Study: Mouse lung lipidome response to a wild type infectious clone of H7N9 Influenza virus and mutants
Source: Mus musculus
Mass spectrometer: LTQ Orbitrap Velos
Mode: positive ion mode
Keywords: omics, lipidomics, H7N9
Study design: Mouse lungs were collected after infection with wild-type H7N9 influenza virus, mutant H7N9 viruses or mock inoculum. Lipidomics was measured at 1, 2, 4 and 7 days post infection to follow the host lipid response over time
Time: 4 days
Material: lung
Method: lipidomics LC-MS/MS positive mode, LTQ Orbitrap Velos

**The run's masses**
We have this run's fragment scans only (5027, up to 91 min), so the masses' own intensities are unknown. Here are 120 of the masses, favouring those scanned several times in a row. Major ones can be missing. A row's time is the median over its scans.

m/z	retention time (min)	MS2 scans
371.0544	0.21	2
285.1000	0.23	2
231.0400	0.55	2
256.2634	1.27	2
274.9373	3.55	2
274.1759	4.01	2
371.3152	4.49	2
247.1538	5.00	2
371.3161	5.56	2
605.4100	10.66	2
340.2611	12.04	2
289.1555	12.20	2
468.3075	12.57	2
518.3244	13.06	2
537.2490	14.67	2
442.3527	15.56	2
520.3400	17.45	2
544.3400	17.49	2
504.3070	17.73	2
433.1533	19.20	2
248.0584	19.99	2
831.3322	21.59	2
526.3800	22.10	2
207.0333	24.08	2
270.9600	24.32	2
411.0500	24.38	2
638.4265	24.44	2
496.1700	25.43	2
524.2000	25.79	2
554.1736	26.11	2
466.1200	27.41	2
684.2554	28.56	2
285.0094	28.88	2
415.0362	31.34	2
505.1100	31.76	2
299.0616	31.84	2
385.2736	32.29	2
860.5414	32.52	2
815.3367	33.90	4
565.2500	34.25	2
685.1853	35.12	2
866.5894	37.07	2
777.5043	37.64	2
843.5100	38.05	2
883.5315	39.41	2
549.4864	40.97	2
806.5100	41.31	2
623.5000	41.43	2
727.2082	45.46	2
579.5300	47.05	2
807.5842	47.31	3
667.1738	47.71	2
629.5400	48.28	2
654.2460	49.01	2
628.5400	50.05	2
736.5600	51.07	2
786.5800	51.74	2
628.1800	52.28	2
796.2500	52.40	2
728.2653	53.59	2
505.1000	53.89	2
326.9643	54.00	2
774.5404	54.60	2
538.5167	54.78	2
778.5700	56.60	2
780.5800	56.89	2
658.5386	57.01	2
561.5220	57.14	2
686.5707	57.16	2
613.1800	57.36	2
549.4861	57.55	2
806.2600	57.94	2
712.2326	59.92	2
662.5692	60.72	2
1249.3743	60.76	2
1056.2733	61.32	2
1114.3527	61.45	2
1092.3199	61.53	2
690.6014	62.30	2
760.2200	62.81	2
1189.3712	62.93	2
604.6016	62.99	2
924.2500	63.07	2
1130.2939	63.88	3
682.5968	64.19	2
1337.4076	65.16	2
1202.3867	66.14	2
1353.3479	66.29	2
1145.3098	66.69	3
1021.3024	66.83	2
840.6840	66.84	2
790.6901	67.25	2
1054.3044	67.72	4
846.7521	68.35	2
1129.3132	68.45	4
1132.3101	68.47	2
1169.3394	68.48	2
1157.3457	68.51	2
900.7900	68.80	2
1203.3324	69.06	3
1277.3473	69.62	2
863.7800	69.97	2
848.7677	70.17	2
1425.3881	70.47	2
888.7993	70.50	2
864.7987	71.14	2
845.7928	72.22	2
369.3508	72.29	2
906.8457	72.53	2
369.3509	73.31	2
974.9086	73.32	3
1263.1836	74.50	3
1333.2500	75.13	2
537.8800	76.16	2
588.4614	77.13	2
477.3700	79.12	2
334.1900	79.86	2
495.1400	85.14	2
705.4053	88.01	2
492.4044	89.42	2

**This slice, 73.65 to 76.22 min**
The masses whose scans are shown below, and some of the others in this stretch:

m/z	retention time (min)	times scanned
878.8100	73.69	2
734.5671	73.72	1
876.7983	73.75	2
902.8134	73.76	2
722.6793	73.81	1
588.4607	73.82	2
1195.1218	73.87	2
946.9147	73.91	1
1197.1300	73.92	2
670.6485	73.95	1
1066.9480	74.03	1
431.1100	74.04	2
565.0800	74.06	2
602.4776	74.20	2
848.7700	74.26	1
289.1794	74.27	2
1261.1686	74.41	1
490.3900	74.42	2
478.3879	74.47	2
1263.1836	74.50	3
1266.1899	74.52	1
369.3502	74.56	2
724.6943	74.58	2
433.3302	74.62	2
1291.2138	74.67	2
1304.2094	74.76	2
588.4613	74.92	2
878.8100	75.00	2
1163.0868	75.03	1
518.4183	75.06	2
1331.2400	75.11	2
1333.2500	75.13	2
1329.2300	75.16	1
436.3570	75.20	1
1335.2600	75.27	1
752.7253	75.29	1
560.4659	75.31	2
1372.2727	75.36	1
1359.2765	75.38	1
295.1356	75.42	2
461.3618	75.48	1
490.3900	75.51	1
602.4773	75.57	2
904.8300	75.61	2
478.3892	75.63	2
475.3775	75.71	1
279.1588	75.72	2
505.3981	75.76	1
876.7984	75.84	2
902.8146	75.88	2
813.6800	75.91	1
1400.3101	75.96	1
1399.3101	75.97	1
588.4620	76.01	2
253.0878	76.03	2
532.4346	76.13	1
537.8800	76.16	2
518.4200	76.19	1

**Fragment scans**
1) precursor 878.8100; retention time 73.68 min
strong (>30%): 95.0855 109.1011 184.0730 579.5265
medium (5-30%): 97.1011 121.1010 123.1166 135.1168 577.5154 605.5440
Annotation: By mass alone: 135.1168 C10H15+, 123.1166 C9H15+, 121.1010 C9H13+, 109.1011 C8H13+, 97.1011 C7H13+, 95.0855 C7H11+.

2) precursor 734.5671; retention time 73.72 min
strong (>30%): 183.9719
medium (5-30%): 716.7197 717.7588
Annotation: Ion formula probably C40H81NO8P+. This scan alone may not settle the call. Some main peaks are unassigned, so the spectrum may be mixed.

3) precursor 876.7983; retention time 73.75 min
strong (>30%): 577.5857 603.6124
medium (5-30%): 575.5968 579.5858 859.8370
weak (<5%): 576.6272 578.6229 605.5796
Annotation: The ion is C55H106NO6+. This scan alone may not settle the call. Some main peaks are unassigned, so the spectrum may be mixed.

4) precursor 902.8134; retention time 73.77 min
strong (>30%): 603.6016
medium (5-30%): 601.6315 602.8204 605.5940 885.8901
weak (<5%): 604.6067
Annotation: Ion formula probably C57H108NO6+. This scan alone may not settle the call.

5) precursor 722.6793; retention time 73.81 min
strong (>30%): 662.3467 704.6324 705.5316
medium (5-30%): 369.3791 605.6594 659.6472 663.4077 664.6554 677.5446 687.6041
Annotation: Ion formula probably C49H88NO2+. This scan alone may not settle the call. Some main peaks are unassigned, so the spectrum may be mixed.

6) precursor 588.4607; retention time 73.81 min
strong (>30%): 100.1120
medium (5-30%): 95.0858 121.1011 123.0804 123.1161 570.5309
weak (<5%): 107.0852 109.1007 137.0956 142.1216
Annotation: Ion formula probably C36H62NO5+. This scan alone may not settle the call. Estimated probability 0.72.
Peaks:
  95.0858 C7H11+
  100.1120 C6H14N+
  109.1007 C8H13+
  121.1011 C9H13+
  123.0804 C8H11O+
  123.1161 C9H15+
  137.0956 C9H13O+
  142.1216 C8H16NO+

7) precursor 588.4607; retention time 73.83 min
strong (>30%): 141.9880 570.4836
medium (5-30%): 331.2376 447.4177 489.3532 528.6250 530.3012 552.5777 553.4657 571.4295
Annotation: Ion formula probably C36H62NO5+.

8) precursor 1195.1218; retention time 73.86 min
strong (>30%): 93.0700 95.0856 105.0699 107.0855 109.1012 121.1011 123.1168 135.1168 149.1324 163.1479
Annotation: By mass alone: 163.1479 C12H19+, 149.1324 C11H17+, 135.1168 C10H15+, 123.1168 C9H15+, 121.1011 C9H13+, 109.1012 C8H13+, 107.0855 C8H11+, 105.0699 C8H9+, 95.0856 C7H11+, 93.0700 C7H9+.

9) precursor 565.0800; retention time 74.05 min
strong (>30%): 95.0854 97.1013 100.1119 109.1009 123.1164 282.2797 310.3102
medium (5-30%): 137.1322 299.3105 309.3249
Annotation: Tentatively dTDP-D-glucose, Cc1cn(C2CC(O)C(COP(=O)(O)OP(=O)(O)OC3OC(CO)C(O)C(O)C3O)O2)c(=O)[nH]c1=O or a related isomer (C16H26N2O16P2, [M+H]+). This scan alone may not settle the call. Estimated probability 0.54.
Peaks:
  95.0854 C7H11+
  97.1013 C7H13+
  100.1119 C6H14N+
  109.1009 C8H13+
  123.1164 C9H15+
  137.1322 C10H17+

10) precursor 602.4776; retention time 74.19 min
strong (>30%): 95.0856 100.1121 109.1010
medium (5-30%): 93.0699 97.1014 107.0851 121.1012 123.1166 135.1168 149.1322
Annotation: Ion formula probably C37H64NO5+. This scan alone may not settle the call. Estimated probability 0.79.
Peaks:
  93.0699 C7H9+
  95.0856 C7H11+
  97.1014 C7H13+
  100.1121 C6H14N+
  107.0851 C8H11+
  109.1010 C8H13+
  121.1012 C9H13+
  123.1166 C9H15+
  135.1168 C10H15+
  149.1322 C11H17+

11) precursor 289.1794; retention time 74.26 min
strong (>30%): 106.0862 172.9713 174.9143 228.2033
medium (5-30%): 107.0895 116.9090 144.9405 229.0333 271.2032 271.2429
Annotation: Ion formula probably C18H25O3+. This scan alone may not settle the call. Some main peaks are unassigned, so the spectrum may be mixed.

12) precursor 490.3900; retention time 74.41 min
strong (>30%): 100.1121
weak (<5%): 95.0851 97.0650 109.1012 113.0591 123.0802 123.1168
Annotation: Ion formula probably C30H52NO4+. This scan alone may not settle the call. Estimated probability 0.66.
Peaks:
  97.0650 C6H9O+
  100.1121 C6H14N+
  123.0802 C8H11O+

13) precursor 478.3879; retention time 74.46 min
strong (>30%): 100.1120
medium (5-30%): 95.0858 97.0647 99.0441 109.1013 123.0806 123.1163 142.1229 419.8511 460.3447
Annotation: Ranked ion formulas (unconfirmed): C29H52NO4+ 0.78. Under C29H52NO4+: fragments: 142.1229 C8H16NO+, 123.1163 C9H15+, 123.0806 C8H11O+, 109.1013 C8H13+, 100.1120 C6H14N+, 99.0441 C5H7O2+, 97.0647 C6H9O+, 95.0858 C7H11+.

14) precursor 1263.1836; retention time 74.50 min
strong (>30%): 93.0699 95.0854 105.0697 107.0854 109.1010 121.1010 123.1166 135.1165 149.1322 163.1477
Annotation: By mass alone: 163.1477 C12H19+, 149.1322 C11H17+, 135.1165 C10H15+, 123.1166 C9H15+, 121.1010 C9H13+, 109.1010 C8H13+, 107.0854 C8H11+, 105.0697 C8H9+, 95.0854 C7H11+, 93.0699 C7H9+.

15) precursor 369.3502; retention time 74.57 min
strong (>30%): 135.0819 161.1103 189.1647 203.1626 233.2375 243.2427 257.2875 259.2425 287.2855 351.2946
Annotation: The ion is C27H45+. This scan alone may not settle the call. Some main peaks are unassigned, so the spectrum may be mixed.

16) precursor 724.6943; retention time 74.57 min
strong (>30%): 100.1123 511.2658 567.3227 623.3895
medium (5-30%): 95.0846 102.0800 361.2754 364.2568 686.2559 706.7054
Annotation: Ion formula probably C49H90NO2+. This scan alone may not settle the call.

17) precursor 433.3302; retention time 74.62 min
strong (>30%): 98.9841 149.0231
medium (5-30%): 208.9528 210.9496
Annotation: Ion formula probably C27H45O4+. Some main peaks are unassigned, so the spectrum may be mixed.

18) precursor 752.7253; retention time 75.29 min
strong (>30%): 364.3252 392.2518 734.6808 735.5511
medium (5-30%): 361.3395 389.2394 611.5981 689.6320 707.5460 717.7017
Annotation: Ion formula probably C51H94NO2+. Some main peaks are unassigned, so the spectrum may be mixed.

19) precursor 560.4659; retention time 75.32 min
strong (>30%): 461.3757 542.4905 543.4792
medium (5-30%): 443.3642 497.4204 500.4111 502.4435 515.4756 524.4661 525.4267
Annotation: Ion formula probably C35H62NO4+. This scan alone may not settle the call.

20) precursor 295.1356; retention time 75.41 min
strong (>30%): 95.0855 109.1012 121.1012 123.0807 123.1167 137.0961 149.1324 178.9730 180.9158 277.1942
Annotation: By mass alone: 149.1324 C11H17+, 137.0961 C9H13O+, 123.1167 C9H15+, 123.0807 C8H11O+, 121.1012 C9H13+, 109.1012 C8H13+, 95.0855 C7H11+.

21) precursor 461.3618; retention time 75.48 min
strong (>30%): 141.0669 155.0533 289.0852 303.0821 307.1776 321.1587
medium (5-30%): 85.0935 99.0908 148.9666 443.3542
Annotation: The ion is C29H49O4+. This scan alone may not settle the call. Some main peaks are unassigned, so the spectrum may be mixed.

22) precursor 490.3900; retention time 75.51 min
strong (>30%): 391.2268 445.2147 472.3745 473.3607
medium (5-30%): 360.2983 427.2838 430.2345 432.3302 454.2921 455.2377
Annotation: Ion formula probably C30H52NO4+. This scan alone may not settle the call.

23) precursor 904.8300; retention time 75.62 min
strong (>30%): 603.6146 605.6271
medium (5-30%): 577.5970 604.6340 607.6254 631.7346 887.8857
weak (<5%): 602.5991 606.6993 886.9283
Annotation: Ion formula probably C57H110NO6+. This scan alone may not settle the call.

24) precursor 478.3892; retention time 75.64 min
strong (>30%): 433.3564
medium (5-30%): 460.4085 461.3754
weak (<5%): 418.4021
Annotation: Ranked ion formulas (unconfirmed): C29H52NO4+ 0.32.

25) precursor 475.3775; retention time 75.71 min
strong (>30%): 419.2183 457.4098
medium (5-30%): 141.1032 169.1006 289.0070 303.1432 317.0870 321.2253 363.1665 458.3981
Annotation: Ion formula probably C30H51O4+. This scan alone may not settle the call. Some main peaks are unassigned, so the spectrum may be mixed.

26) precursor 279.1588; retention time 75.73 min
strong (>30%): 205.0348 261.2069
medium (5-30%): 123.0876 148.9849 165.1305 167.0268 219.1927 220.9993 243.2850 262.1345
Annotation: The ion is C16H23O4+. This scan alone may not settle the call. Some main peaks are unassigned, so the spectrum may be mixed.

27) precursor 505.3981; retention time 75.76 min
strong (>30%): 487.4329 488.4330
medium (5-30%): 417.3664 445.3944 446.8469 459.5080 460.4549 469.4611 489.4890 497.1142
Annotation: Ion formula probably C30H53N2O4+. This scan alone may not settle the call. Some main peaks are unassigned, so the spectrum may be mixed.

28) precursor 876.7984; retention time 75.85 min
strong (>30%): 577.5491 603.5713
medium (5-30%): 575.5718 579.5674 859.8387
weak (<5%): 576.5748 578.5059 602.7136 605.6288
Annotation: The ion is C55H106NO6+. This scan alone may not settle the call. Some main peaks are unassigned, so the spectrum may be mixed.

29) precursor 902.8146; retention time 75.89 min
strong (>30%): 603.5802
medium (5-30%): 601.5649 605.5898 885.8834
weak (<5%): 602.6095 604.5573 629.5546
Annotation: Ion formula probably C57H108NO6+.

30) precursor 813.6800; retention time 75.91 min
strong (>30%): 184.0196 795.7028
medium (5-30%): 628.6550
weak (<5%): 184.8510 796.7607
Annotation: Ion formula probably C47H94N2O6P+. This scan alone may not settle the call.

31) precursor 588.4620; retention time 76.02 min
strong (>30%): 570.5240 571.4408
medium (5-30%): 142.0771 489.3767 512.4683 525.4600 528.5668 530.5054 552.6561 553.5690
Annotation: Ion formula probably C36H62NO5+. This scan alone may not settle the call.

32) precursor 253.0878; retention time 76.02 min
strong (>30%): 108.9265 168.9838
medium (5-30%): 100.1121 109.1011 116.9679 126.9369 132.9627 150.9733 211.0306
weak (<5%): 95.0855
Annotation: By mass alone: 109.1011 C8H13+.

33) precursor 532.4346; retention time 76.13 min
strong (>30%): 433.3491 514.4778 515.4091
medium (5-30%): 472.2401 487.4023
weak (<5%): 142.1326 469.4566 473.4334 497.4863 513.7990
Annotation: Ion formula probably C33H58NO4+. Estimated probability 0.71.
Peaks:
  473.4334 C32H57O2+ (loss of CHNO2)
  515.4091 C33H55O4+ (loss of NH3)

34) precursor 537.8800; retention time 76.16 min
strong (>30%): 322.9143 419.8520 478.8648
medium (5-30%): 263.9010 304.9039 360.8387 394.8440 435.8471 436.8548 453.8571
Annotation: Reads as inorganic or metal-containing ion. Estimated probability 0.80.

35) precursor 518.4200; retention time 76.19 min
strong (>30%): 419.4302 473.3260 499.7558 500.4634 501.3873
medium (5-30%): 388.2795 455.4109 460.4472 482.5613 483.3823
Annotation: Ion formula probably C32H56NO4+.

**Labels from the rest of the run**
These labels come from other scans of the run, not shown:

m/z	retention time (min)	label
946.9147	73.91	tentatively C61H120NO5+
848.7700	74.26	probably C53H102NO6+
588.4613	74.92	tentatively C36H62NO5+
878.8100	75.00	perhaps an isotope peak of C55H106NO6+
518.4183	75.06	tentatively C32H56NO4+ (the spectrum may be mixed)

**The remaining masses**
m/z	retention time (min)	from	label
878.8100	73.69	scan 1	unknown
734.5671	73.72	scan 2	tentatively C40H81NO8P+ (the spectrum may be mixed)
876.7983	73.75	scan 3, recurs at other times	probably C55H106NO6+ (the spectrum may be mixed) (perhaps background, or a peak's tail)
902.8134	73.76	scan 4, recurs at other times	tentatively C57H108NO6+ (perhaps background, or a peak's tail)
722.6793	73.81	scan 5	tentatively C49H88NO2+ (the spectrum may be mixed)
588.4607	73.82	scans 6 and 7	tentatively C36H62NO5+
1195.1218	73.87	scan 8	unknown
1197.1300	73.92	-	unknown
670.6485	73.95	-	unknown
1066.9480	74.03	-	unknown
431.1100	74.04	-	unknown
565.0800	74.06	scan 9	tentatively dTDP-D-glucose or an isomer, C16H26N2O16P2 [M+H]+
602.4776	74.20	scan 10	tentatively C37H64NO5+
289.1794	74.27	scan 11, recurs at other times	tentatively C18H25O3+ (the spectrum may be mixed) (perhaps background, or a peak's tail)
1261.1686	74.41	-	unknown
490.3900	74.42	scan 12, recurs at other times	tentatively C30H52NO4+ (perhaps background, or a peak's tail)
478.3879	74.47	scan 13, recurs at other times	unknown (perhaps background, or a peak's tail)
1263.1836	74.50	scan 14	unknown
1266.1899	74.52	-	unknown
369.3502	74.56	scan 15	probably C27H45+ (the spectrum may be mixed)
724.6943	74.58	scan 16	tentatively C49H90NO2+
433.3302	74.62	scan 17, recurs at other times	tentatively C27H45O4+ (the spectrum may be mixed) (perhaps background, or a peak's tail)
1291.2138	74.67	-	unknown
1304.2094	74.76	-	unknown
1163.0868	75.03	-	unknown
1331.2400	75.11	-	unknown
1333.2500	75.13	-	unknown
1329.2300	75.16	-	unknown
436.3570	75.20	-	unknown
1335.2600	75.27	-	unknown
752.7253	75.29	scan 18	tentatively C51H94NO2+ (the spectrum may be mixed)
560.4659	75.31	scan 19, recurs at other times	tentatively C35H62NO4+ (perhaps background, or a peak's tail)
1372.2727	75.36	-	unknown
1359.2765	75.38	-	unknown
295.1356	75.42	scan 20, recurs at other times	unknown (perhaps background, or a peak's tail)
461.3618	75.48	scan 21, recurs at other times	probably C29H49O4+ (the spectrum may be mixed) (perhaps background, or a peak's tail)
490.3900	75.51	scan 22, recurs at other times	tentatively C30H52NO4+ (perhaps background, or a peak's tail)
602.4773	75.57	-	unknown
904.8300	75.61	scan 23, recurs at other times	tentatively C57H110NO6+ (perhaps background, or a peak's tail)
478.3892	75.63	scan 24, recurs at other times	unknown (perhaps background, or a peak's tail)
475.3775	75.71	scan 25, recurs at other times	tentatively C30H51O4+ (the spectrum may be mixed) (perhaps background, or a peak's tail)
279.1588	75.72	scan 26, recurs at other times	probably C16H23O4+ (the spectrum may be mixed) (perhaps background, or a peak's tail)
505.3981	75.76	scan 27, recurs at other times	tentatively C30H53N2O4+ (the spectrum may be mixed) (perhaps background, or a peak's tail)
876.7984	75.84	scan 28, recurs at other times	probably C55H106NO6+ (the spectrum may be mixed) (perhaps background, or a peak's tail)
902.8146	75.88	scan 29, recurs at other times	tentatively C57H108NO6+ (perhaps background, or a peak's tail)
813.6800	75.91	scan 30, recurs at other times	tentatively C47H94N2O6P+ (perhaps background, or a peak's tail)
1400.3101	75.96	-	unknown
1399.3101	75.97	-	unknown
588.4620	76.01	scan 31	tentatively C36H62NO5+
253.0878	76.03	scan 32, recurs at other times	unknown (perhaps background, or a peak's tail)
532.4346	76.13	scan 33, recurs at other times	tentatively C33H58NO4+ (perhaps background, or a peak's tail)
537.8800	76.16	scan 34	probably an inorganic or metal-containing ion
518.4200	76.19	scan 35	tentatively C32H56NO4+